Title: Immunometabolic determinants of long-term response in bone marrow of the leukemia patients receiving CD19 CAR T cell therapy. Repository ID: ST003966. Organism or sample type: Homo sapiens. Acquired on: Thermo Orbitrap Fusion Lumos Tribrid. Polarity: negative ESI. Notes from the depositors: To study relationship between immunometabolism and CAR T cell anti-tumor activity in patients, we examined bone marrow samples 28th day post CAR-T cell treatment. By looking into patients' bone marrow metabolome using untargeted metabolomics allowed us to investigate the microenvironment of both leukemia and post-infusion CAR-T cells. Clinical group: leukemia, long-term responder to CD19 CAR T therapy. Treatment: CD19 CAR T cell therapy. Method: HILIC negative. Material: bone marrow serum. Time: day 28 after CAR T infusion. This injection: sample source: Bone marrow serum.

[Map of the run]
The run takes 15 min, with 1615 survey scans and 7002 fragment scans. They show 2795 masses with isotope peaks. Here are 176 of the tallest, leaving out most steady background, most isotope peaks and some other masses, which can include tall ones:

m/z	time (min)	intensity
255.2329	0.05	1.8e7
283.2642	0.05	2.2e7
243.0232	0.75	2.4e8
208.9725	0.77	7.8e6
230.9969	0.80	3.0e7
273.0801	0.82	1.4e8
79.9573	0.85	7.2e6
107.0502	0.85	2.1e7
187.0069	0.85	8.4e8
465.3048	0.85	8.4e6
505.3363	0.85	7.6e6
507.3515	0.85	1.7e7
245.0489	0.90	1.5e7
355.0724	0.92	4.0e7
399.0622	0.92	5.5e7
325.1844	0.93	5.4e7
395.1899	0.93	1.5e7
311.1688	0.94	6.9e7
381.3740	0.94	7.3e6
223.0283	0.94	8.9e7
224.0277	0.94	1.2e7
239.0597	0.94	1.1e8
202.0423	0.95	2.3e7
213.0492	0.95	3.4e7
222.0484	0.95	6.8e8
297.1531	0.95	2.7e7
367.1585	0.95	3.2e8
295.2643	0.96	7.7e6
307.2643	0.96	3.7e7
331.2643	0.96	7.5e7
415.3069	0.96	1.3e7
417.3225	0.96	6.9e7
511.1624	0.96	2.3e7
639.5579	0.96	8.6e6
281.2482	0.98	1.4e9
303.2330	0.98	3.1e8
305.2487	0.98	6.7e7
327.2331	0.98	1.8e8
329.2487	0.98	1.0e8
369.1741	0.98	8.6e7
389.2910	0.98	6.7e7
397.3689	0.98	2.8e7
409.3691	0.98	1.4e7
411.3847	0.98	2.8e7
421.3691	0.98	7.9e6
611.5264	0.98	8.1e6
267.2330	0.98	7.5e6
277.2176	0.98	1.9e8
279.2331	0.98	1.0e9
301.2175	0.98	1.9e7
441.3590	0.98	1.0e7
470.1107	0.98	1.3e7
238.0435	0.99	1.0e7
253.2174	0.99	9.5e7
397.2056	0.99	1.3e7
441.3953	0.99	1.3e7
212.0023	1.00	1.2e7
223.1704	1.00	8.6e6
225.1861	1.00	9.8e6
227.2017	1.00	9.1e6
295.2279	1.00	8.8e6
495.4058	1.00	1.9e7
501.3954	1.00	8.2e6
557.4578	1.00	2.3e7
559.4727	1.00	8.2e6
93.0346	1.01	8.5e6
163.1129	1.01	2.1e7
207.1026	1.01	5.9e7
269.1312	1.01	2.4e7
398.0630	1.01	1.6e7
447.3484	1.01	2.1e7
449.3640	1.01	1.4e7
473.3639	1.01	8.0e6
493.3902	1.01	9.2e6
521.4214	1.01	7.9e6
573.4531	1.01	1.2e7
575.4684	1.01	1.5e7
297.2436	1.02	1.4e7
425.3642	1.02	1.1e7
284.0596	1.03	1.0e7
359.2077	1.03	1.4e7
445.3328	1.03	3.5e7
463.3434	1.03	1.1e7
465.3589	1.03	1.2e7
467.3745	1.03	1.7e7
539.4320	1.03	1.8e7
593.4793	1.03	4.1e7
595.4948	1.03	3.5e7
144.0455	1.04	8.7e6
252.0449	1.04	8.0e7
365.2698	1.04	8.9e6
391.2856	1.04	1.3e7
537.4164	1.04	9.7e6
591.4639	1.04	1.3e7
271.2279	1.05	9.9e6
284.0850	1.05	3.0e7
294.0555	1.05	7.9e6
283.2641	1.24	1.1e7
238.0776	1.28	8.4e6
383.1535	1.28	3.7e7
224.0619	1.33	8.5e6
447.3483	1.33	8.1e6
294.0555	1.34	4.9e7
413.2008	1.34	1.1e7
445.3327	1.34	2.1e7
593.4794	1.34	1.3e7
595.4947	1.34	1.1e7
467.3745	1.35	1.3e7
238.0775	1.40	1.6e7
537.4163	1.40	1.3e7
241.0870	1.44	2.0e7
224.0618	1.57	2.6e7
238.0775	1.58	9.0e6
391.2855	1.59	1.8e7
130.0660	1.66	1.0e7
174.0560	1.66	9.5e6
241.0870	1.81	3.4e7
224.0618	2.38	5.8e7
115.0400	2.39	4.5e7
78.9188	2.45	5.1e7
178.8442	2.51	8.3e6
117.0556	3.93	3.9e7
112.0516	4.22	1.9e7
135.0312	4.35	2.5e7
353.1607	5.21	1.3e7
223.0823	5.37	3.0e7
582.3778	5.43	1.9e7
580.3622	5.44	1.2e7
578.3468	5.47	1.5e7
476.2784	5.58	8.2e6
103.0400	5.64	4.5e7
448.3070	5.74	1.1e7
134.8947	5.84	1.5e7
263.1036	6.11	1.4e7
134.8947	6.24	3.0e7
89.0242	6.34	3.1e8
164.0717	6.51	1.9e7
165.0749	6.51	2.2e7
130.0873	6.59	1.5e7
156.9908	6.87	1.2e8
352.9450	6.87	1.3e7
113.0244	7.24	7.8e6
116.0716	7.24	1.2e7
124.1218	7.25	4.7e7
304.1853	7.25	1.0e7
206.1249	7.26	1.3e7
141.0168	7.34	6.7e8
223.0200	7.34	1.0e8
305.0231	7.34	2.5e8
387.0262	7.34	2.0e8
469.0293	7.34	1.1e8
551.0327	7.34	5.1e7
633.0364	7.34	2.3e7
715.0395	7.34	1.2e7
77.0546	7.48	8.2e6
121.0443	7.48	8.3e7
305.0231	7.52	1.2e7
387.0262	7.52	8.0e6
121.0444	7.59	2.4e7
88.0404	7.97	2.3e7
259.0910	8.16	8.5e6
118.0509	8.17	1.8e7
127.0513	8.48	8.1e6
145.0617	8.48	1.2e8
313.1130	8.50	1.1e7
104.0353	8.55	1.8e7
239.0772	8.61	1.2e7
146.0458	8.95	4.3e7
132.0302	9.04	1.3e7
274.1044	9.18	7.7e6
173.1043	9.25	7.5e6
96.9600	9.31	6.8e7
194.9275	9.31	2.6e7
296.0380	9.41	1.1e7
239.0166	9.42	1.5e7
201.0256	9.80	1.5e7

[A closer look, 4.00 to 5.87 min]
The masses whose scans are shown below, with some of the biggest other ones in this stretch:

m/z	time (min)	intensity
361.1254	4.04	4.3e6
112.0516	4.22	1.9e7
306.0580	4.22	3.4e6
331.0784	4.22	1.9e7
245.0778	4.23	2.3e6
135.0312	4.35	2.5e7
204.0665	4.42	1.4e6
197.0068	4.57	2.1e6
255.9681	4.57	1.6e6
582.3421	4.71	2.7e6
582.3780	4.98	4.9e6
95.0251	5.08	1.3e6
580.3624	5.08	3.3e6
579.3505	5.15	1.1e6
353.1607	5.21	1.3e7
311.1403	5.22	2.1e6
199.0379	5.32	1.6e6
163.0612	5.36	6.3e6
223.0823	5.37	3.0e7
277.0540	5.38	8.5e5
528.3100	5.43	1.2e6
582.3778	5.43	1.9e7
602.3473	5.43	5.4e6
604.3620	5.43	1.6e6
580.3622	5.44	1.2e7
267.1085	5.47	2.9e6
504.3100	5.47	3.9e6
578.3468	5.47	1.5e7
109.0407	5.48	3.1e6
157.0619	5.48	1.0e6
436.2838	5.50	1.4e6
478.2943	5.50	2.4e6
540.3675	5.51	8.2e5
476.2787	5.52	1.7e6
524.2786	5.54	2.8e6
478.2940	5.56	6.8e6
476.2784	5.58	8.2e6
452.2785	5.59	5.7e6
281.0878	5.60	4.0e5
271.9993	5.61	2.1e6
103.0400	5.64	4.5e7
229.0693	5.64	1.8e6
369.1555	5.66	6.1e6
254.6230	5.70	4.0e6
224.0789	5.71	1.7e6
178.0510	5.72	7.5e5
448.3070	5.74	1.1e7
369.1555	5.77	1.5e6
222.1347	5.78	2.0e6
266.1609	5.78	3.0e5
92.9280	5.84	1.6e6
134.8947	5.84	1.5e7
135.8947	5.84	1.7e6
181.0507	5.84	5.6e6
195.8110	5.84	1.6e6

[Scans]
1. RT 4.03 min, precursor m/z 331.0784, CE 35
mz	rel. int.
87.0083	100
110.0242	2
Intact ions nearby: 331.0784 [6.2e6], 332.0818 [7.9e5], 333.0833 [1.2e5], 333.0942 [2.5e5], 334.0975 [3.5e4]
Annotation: Ion formula probably C12H15N2O9-.
Peak assignments: 87.0083: C3H3O3-

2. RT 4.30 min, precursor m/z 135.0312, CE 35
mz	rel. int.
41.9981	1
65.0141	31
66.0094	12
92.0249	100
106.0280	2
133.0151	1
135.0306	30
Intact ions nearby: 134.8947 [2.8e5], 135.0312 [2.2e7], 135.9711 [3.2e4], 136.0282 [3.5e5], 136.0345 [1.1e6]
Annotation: The ion is C5H3N4O-.
Peak assignments: 65.0141: C3HN2- (C2H2N2O lost); 92.0249: C4H2N3- (HNCO lost); 135.0306: C5H3N4O- (precursor)

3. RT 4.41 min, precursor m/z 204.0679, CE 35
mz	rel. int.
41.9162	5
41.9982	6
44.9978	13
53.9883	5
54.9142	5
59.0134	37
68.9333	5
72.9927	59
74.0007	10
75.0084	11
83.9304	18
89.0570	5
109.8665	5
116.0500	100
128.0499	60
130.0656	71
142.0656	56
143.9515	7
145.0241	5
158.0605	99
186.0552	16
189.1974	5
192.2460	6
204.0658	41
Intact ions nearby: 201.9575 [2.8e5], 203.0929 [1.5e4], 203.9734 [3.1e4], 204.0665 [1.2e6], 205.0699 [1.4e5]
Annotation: The ion is C11H10NO3-. Class: Indoles and derivatives.
Peak assignments: 41.9982: CNO-; 44.9978: CHO2-; 59.0134: C2H3O2-; 72.9927: C2HO3-; 75.0084: C2H3O3-; 116.0500: C8H6N- (C3H4O3 lost); 128.0499: C9H6N- (C2H4O3 lost); 130.0656: C9H8N- (C2H2O3 lost); 142.0656: C10H8N- (CH2O3 lost); 158.0605: C10H8NO- (CH2O2 lost); 186.0552: C11H8NO2- (H2O lost); 204.0658: C11H10NO3- (precursor)

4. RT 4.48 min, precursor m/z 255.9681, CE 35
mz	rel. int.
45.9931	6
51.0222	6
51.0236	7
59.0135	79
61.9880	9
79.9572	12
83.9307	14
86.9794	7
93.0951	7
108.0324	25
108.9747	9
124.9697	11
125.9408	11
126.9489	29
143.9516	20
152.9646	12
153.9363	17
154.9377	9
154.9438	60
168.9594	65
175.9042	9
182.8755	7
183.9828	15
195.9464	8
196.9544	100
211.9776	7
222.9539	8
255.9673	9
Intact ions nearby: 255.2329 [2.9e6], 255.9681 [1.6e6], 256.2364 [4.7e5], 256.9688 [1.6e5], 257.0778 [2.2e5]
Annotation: Reads as inorganic or metal-containing ion. The spectrum may be mixed.

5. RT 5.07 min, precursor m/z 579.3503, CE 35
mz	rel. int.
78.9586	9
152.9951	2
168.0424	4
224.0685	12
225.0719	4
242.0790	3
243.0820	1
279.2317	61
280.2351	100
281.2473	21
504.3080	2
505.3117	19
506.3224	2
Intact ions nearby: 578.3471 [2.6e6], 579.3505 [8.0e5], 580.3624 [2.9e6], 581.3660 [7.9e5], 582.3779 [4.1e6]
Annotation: Ion formula probably C28H53NO9P-. What was isolated is the M+1 isotope of that ion.

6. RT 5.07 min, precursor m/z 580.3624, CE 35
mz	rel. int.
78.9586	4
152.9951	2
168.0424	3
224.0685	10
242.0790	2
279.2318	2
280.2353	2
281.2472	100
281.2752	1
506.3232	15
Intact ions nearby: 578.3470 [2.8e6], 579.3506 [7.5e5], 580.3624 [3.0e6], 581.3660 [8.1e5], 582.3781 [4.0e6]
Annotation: The ion is C28H55NO9P-. Class: Glycerophospholipids.
Peak assignments: 78.9586: O3P-; 224.0685: C7H15NO5P-; 281.2472: C18H33O2-; 506.3232: C25H49NO7P- (C3H6O2 lost)

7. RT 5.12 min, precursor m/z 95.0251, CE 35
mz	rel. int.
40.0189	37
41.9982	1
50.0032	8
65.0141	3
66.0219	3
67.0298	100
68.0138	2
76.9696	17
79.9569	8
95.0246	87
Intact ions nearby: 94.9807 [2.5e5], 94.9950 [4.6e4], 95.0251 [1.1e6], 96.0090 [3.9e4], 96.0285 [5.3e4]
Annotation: Likely formula C4H4N2O ([M-H]-, ion C4H3N2O-).
Candidates for C4H4N2O [M-H]-, with the chance of each: 1H-imidazole-5-carbaldehyde, O=Cc1cnc[nH]1 (0.24); 2-Hydroxypyrazine, O=c1cncc[nH]1 (0.03); something else (0.73)
Peak assignments: 40.0189: C2H2N- (C2HNO lost); 50.0032: C3N- (CH3NO lost); 67.0298: C3H3N2- (CO lost); 95.0246: C4H3N2O- (precursor)

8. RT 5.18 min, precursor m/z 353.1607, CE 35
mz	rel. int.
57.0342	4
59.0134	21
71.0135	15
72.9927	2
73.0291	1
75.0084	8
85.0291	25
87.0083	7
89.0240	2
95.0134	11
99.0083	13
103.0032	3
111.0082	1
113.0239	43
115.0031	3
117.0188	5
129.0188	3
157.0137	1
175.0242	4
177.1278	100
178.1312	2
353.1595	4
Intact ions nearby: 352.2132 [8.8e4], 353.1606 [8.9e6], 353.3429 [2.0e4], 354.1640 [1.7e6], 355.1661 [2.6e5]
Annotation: Likely formula C18H26O7 ([M-H]-, ion C18H25O7-). Class: Organooxygen compounds.
Candidates for C18H26O7 [M-H]-, with the chance of each: Propofol .beta.-Glucuronide, CC(C)c1cccc(C(C)C)c1OC1OC(C(=O)O)C(O)C(O)C1O (0.50); CCCCCCc1ccc(OC2OC(C(=O)O)C(O)C(O)C2O)cc1 (in silico) (0.03); something else (0.47)
Peak assignments: 59.0134: C2H3O2-; 71.0135: C3H3O2-; 75.0084: C2H3O3-; 85.0291: C4H5O2-; 87.0083: C3H3O3-; 95.0134: C5H3O2-; 99.0083: C4H3O3-; 113.0239: C5H5O3-; 117.0188: C4H5O4-; 175.0242: C6H7O6-; 177.1278: C12H17O-; 353.1595: C18H25O7- (precursor)

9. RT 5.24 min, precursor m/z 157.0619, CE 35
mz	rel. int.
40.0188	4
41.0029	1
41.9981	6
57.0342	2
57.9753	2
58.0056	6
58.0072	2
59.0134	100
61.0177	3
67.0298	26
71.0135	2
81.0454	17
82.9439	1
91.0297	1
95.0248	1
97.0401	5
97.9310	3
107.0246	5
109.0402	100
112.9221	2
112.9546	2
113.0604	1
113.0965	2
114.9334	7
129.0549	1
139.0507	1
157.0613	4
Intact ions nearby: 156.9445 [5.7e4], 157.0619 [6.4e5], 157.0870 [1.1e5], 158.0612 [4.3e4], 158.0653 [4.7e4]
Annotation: Likely formula C6H10N2O3 ([M-H]-, ion C6H9N2O3-).
Candidates for C6H10N2O3 [M-H]-, with the chance of each: 1-(1H-imidazol-4-yl)propane-1,2,3-triol, OCC(O)C(O)c1c[nH]cn1 (0.48); 1-(1H-pyrazol-4-yl)propane-1,2,3-triol, OCC(O)C(O)c1cn[nH]c1 (0.04); something else (0.48)
Peak assignments: 40.0188: C2H2N-; 41.9981: CNO-; 59.0134: C2H3O2- (C4H6N2O lost); 67.0298: C3H3N2- (C3H6O3 lost); 81.0454: C4H5N2- (C2H4O3 lost); 97.0401: C4H5N2O- (C2H4O2 lost); 107.0246: C5H3N2O-; 109.0402: C5H5N2O- (CH4O2 lost); 157.0613: C6H9N2O3- (precursor)

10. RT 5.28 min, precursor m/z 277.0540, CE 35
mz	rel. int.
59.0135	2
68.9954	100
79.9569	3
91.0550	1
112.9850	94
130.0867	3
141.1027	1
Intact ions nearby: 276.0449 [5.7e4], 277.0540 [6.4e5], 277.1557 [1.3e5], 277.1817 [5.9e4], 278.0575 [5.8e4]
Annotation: Likely formula C6H12O5 ([M+CF3COO]-, ion C8H12F3O7-). This ion alone may not settle the call.
Peak assignments: 68.9954: CF3-; 112.9850: C2F3O2-

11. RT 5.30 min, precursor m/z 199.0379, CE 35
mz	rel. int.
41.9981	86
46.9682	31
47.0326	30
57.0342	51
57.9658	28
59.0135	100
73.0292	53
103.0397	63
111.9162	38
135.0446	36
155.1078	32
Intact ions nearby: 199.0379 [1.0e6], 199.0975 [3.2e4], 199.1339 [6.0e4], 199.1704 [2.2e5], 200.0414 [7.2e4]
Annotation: Comes out with scan 10, and together they fit one molecule, C6H12O5, as [M+CF3COO]- there and [M+Cl]- here. The ion is then C6H12ClO5-.
Peak assignments: 46.9682: CCl-; 57.0342: C3H5O-; 59.0135: C2H3O2-; 73.0292: C3H5O2-; 103.0397: C4H7O3- (C2H5ClO2 lost)

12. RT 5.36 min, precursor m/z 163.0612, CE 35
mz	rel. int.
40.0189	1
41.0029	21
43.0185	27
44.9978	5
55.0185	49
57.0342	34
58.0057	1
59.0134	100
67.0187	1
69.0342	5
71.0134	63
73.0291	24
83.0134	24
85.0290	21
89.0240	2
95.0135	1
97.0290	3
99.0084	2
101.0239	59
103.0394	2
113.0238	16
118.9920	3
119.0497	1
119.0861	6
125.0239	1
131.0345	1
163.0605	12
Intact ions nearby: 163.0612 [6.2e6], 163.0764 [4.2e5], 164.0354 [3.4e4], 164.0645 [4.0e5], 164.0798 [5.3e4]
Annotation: Elutes with scan 10, and together they fit one molecule, C6H12O5, as [M+CF3COO]- there and [M-H]- here. So this ion is probably C6H11O5-.
Peak assignments: 41.0029: C2HO-; 43.0185: C2H3O-; 44.9978: CHO2-; 55.0185: C3H3O-; 57.0342: C3H5O-; 59.0134: C2H3O2-; 69.0342: C4H5O- (C2H6O4 lost); 71.0134: C3H3O2- (C3H8O3 lost); 73.0291: C3H5O2- (C3H6O3 lost); 83.0134: C4H3O2-; 85.0290: C4H5O2- (C2H6O3 lost); 101.0239: C4H5O3- (C2H6O2 lost); 113.0238: C5H5O3-; 163.0605: C6H11O5- (precursor)

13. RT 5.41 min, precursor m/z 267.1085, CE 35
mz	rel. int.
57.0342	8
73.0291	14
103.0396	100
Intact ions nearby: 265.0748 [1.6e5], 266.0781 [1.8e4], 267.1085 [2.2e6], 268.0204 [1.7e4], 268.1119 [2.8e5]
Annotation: The ion is C10H19O8-.
Candidates for C10H20O8 [M-H]-, with the chance of each: CCC(O)C(=O)OCC(O)C(O)C(O)C(O)CO (in silico) (0.14); CC(O)CC(=O)OCC(O)C(O)C(O)C(O)CO (0.05); CC(C)(O)C(=O)OCC(O)C(O)C(O)C(O)CO (in silico) (0.04); something else (0.77)
Peak assignments: 57.0342: C3H5O-; 73.0291: C3H5O2-; 103.0396: C4H7O3-

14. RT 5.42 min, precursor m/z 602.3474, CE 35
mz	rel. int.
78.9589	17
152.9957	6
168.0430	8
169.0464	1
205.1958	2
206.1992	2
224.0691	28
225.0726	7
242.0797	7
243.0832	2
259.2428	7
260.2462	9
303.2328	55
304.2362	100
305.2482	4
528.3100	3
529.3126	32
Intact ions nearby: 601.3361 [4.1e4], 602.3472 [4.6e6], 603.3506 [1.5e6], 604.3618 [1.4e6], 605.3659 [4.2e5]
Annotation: Ion formula probably C30H53NO9P-. A better scan would help confirm this.

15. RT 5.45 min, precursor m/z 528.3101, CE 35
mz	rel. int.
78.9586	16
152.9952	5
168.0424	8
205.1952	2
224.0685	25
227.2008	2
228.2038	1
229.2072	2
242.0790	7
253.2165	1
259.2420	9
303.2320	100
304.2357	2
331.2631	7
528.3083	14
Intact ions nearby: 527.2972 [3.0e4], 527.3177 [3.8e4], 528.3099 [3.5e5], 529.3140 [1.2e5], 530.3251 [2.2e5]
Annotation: The ion is C27H47NO7P-. Class: Glycerophospholipids.
Peak assignments: 78.9586: O3P-; 152.9952: C3H6O5P-; 168.0424: C4H11NO4P-; 224.0685: C7H15NO5P-; 242.0790: C7H17NO6P-; 259.2420: C19H31-; 303.2320: C20H31O2-; 331.2631: C22H35O2-; 528.3083: C27H47NO7P- (precursor)

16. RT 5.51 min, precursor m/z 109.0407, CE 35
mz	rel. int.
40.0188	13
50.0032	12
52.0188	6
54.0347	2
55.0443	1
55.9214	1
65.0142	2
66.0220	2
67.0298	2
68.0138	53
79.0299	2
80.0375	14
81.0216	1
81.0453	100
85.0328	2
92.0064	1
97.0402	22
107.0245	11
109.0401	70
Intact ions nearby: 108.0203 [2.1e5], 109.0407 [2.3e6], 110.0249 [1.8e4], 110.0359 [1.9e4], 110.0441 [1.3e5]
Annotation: The ion is C5H5N2O-. Class: Azoles.
Peak assignments: 40.0188: C2H2N- (C3H3NO lost); 50.0032: C3N- (C2H5NO lost); 52.0188: C3H2N- (C2H3NO lost); 68.0138: C3H2NO- (C2H3N lost); 80.0375: C4H4N2-•; 81.0453: C4H5N2- (CO lost); 109.0401: C5H5N2O- (precursor)

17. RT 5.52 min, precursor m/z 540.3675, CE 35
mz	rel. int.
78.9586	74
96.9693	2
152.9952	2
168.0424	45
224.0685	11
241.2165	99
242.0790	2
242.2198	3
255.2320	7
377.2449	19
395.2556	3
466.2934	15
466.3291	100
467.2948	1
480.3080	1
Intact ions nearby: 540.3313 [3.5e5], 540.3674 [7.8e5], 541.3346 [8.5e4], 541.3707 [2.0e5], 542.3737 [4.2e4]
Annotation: Precursor ion composition C26H55NO8P-; no structure assigned.
Peak assignments: 78.9586: O3P-; 168.0424: C4H11NO4P-; 224.0685: C7H15NO5P-; 241.2165: C15H29O2-; 255.2320: C16H31O2-; 377.2449: C19H38O5P-; 466.3291: C23H49NO6P- (C3H6O2 lost)

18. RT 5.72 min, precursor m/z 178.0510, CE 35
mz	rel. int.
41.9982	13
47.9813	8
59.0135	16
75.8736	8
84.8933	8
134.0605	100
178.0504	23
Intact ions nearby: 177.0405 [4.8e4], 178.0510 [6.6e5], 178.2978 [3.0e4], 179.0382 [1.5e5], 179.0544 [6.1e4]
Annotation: Likely formula C9H9NO3 ([M-H]-, ion C9H8NO3-).
Candidates for C9H9NO3 [M-H]-, with the chance of each: Hippuric acid, O=C(O)CNC(=O)c1ccccc1 (0.16); 4-Acetamidobenzoic acid, CC(=O)Nc1ccc(C(=O)O)cc1 (0.04); something else (0.80)
Peak assignments: 41.9982: CNO-; 59.0135: C2H3O2-; 134.0605: C8H8NO- (CO2 lost); 178.0504: C9H8NO3- (precursor)

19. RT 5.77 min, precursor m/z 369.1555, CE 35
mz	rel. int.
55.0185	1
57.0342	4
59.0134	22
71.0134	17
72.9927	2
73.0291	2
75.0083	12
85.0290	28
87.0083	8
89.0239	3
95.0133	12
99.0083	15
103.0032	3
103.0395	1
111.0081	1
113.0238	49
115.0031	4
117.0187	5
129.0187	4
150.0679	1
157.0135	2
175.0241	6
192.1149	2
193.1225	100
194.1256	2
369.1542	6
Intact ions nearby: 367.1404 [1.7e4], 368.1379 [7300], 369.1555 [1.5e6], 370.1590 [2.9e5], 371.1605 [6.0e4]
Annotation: Likely formula C18H26O8 ([M-H]-, ion C18H25O8-). Class: Organooxygen compounds.
Peak assignments: 57.0342: C3H5O-; 59.0134: C2H3O2-; 71.0134: C3H3O2-; 75.0083: C2H3O3-; 85.0290: C4H5O2-; 87.0083: C3H3O3-; 95.0133: C5H3O2-; 99.0083: C4H3O3-; 113.0238: C5H5O3-; 117.0187: C4H5O4-; 175.0241: C6H7O6-; 193.1225: C12H17O2-; 369.1542: C18H25O8- (precursor)

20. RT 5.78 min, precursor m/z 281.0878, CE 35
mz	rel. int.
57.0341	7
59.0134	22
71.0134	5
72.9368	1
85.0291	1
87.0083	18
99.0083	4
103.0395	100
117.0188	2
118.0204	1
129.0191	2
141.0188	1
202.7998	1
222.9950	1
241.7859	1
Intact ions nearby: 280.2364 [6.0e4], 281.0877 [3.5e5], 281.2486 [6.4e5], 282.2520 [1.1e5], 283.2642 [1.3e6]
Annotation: The ion is C10H17O9-.
Peak assignments: 57.0341: C3H5O-; 59.0134: C2H3O2-; 71.0134: C3H3O2-; 87.0083: C3H3O3-; 99.0083: C4H3O3-; 103.0395: C4H7O3-

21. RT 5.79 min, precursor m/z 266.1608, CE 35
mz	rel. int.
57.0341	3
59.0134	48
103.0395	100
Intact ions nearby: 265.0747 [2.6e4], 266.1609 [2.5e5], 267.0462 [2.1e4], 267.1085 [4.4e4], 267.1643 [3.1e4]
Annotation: Ion formula probably C11H24NO6-.
Peak assignments: 59.0134: C2H3O2-; 103.0395: C4H7O3-

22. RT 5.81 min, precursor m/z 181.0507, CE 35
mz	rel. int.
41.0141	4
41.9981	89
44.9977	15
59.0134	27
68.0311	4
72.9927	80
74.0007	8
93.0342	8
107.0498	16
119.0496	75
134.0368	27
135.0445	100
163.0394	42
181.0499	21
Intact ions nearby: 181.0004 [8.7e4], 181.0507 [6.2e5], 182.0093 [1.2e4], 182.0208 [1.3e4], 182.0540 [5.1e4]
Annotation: The ion is C9H9O4-.
Peak assignments: 44.9977: CHO2-; 59.0134: C2H3O2-; 72.9927: C2HO3-; 93.0342: C6H5O- (C3H4O3 lost); 107.0498: C7H7O- (C2H2O3 lost); 119.0496: C8H7O- (CH2O3 lost); 134.0368: C8H6O2-•; 135.0445: C8H7O2- (CH2O2 lost); 163.0394: C9H7O3- (H2O lost); 181.0499: C9H9O4- (precursor)

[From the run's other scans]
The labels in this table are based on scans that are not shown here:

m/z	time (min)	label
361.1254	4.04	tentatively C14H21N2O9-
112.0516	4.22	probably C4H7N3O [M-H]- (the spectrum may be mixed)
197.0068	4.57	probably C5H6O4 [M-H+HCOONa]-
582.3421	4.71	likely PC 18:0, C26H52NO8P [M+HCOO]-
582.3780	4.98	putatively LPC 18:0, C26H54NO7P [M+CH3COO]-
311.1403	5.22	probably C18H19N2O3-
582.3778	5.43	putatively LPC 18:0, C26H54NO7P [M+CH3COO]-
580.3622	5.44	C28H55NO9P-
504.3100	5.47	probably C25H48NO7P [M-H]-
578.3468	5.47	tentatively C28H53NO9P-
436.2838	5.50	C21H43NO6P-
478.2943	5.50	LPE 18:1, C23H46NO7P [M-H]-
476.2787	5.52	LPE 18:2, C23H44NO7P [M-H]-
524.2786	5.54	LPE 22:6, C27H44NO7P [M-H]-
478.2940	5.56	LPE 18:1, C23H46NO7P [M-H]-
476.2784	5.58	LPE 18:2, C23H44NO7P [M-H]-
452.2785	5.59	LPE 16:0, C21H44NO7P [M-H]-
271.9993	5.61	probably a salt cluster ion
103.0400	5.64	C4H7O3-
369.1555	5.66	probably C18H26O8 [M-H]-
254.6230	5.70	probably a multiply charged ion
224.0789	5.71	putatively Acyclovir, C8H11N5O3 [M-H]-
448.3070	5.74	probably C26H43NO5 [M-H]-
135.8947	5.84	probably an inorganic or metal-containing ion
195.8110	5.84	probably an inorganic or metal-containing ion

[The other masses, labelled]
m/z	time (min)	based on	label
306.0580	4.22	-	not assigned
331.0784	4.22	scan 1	tentatively C12H15N2O9-
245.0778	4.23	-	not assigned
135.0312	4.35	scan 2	C5H3N4O-
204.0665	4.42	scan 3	C11H10NO3-
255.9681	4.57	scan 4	probably an inorganic or metal-containing ion
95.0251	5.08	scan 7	probably C4H4N2O [M-H]-
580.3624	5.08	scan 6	C28H55NO9P-
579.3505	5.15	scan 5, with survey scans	probably an isotope peak of 578.3470
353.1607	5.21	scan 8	probably C18H26O7 [M-H]-
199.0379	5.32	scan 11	probably C6H12O5 [M+Cl]-
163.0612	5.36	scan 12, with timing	probably [M-H]- of the molecule that gives 199.0379 (C6H12O5)
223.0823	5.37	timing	probably [M+CH3COO]- of the molecule that gives 277.0540 (C6H12O5)
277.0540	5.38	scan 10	probably C6H12O5 [M+CF3COO]-
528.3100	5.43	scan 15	C27H47NO7P-
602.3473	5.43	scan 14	tentatively C30H53NO9P-
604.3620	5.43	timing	probably [M-H+CH3COONa]- of the molecule that gives 582.3778 (putatively LPC 18:0)
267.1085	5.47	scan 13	C10H19O8-
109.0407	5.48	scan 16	C5H5N2O-
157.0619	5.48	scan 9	probably C6H10N2O3 [M-H]-
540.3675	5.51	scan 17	C26H55NO8P-
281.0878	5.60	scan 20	C10H17O9-
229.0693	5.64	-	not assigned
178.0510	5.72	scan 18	probably C9H9NO3 [M-H]-
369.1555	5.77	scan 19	probably C18H26O8 [M-H]-
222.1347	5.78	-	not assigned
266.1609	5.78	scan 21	tentatively C11H24NO6-
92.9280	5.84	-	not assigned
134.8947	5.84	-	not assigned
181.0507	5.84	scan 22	C9H9O4-

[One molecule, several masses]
- At 5.32 min, 2 masses probably come from one molecule, C6H12O5: 199.0379 [M+Cl]- and 163.0612 [M-H]-.
- At 5.38 min, 2 masses probably come from one molecule, C6H12O5: 277.0540 [M+CF3COO]- and 223.0823 [M+CH3COO]-.
- At 5.43 min, 2 masses probably come from one molecule, putatively LPC 18:0 (C26H54NO7P): 582.3778 [M+CH3COO]- and 604.3620 [M-H+CH3COONa]-.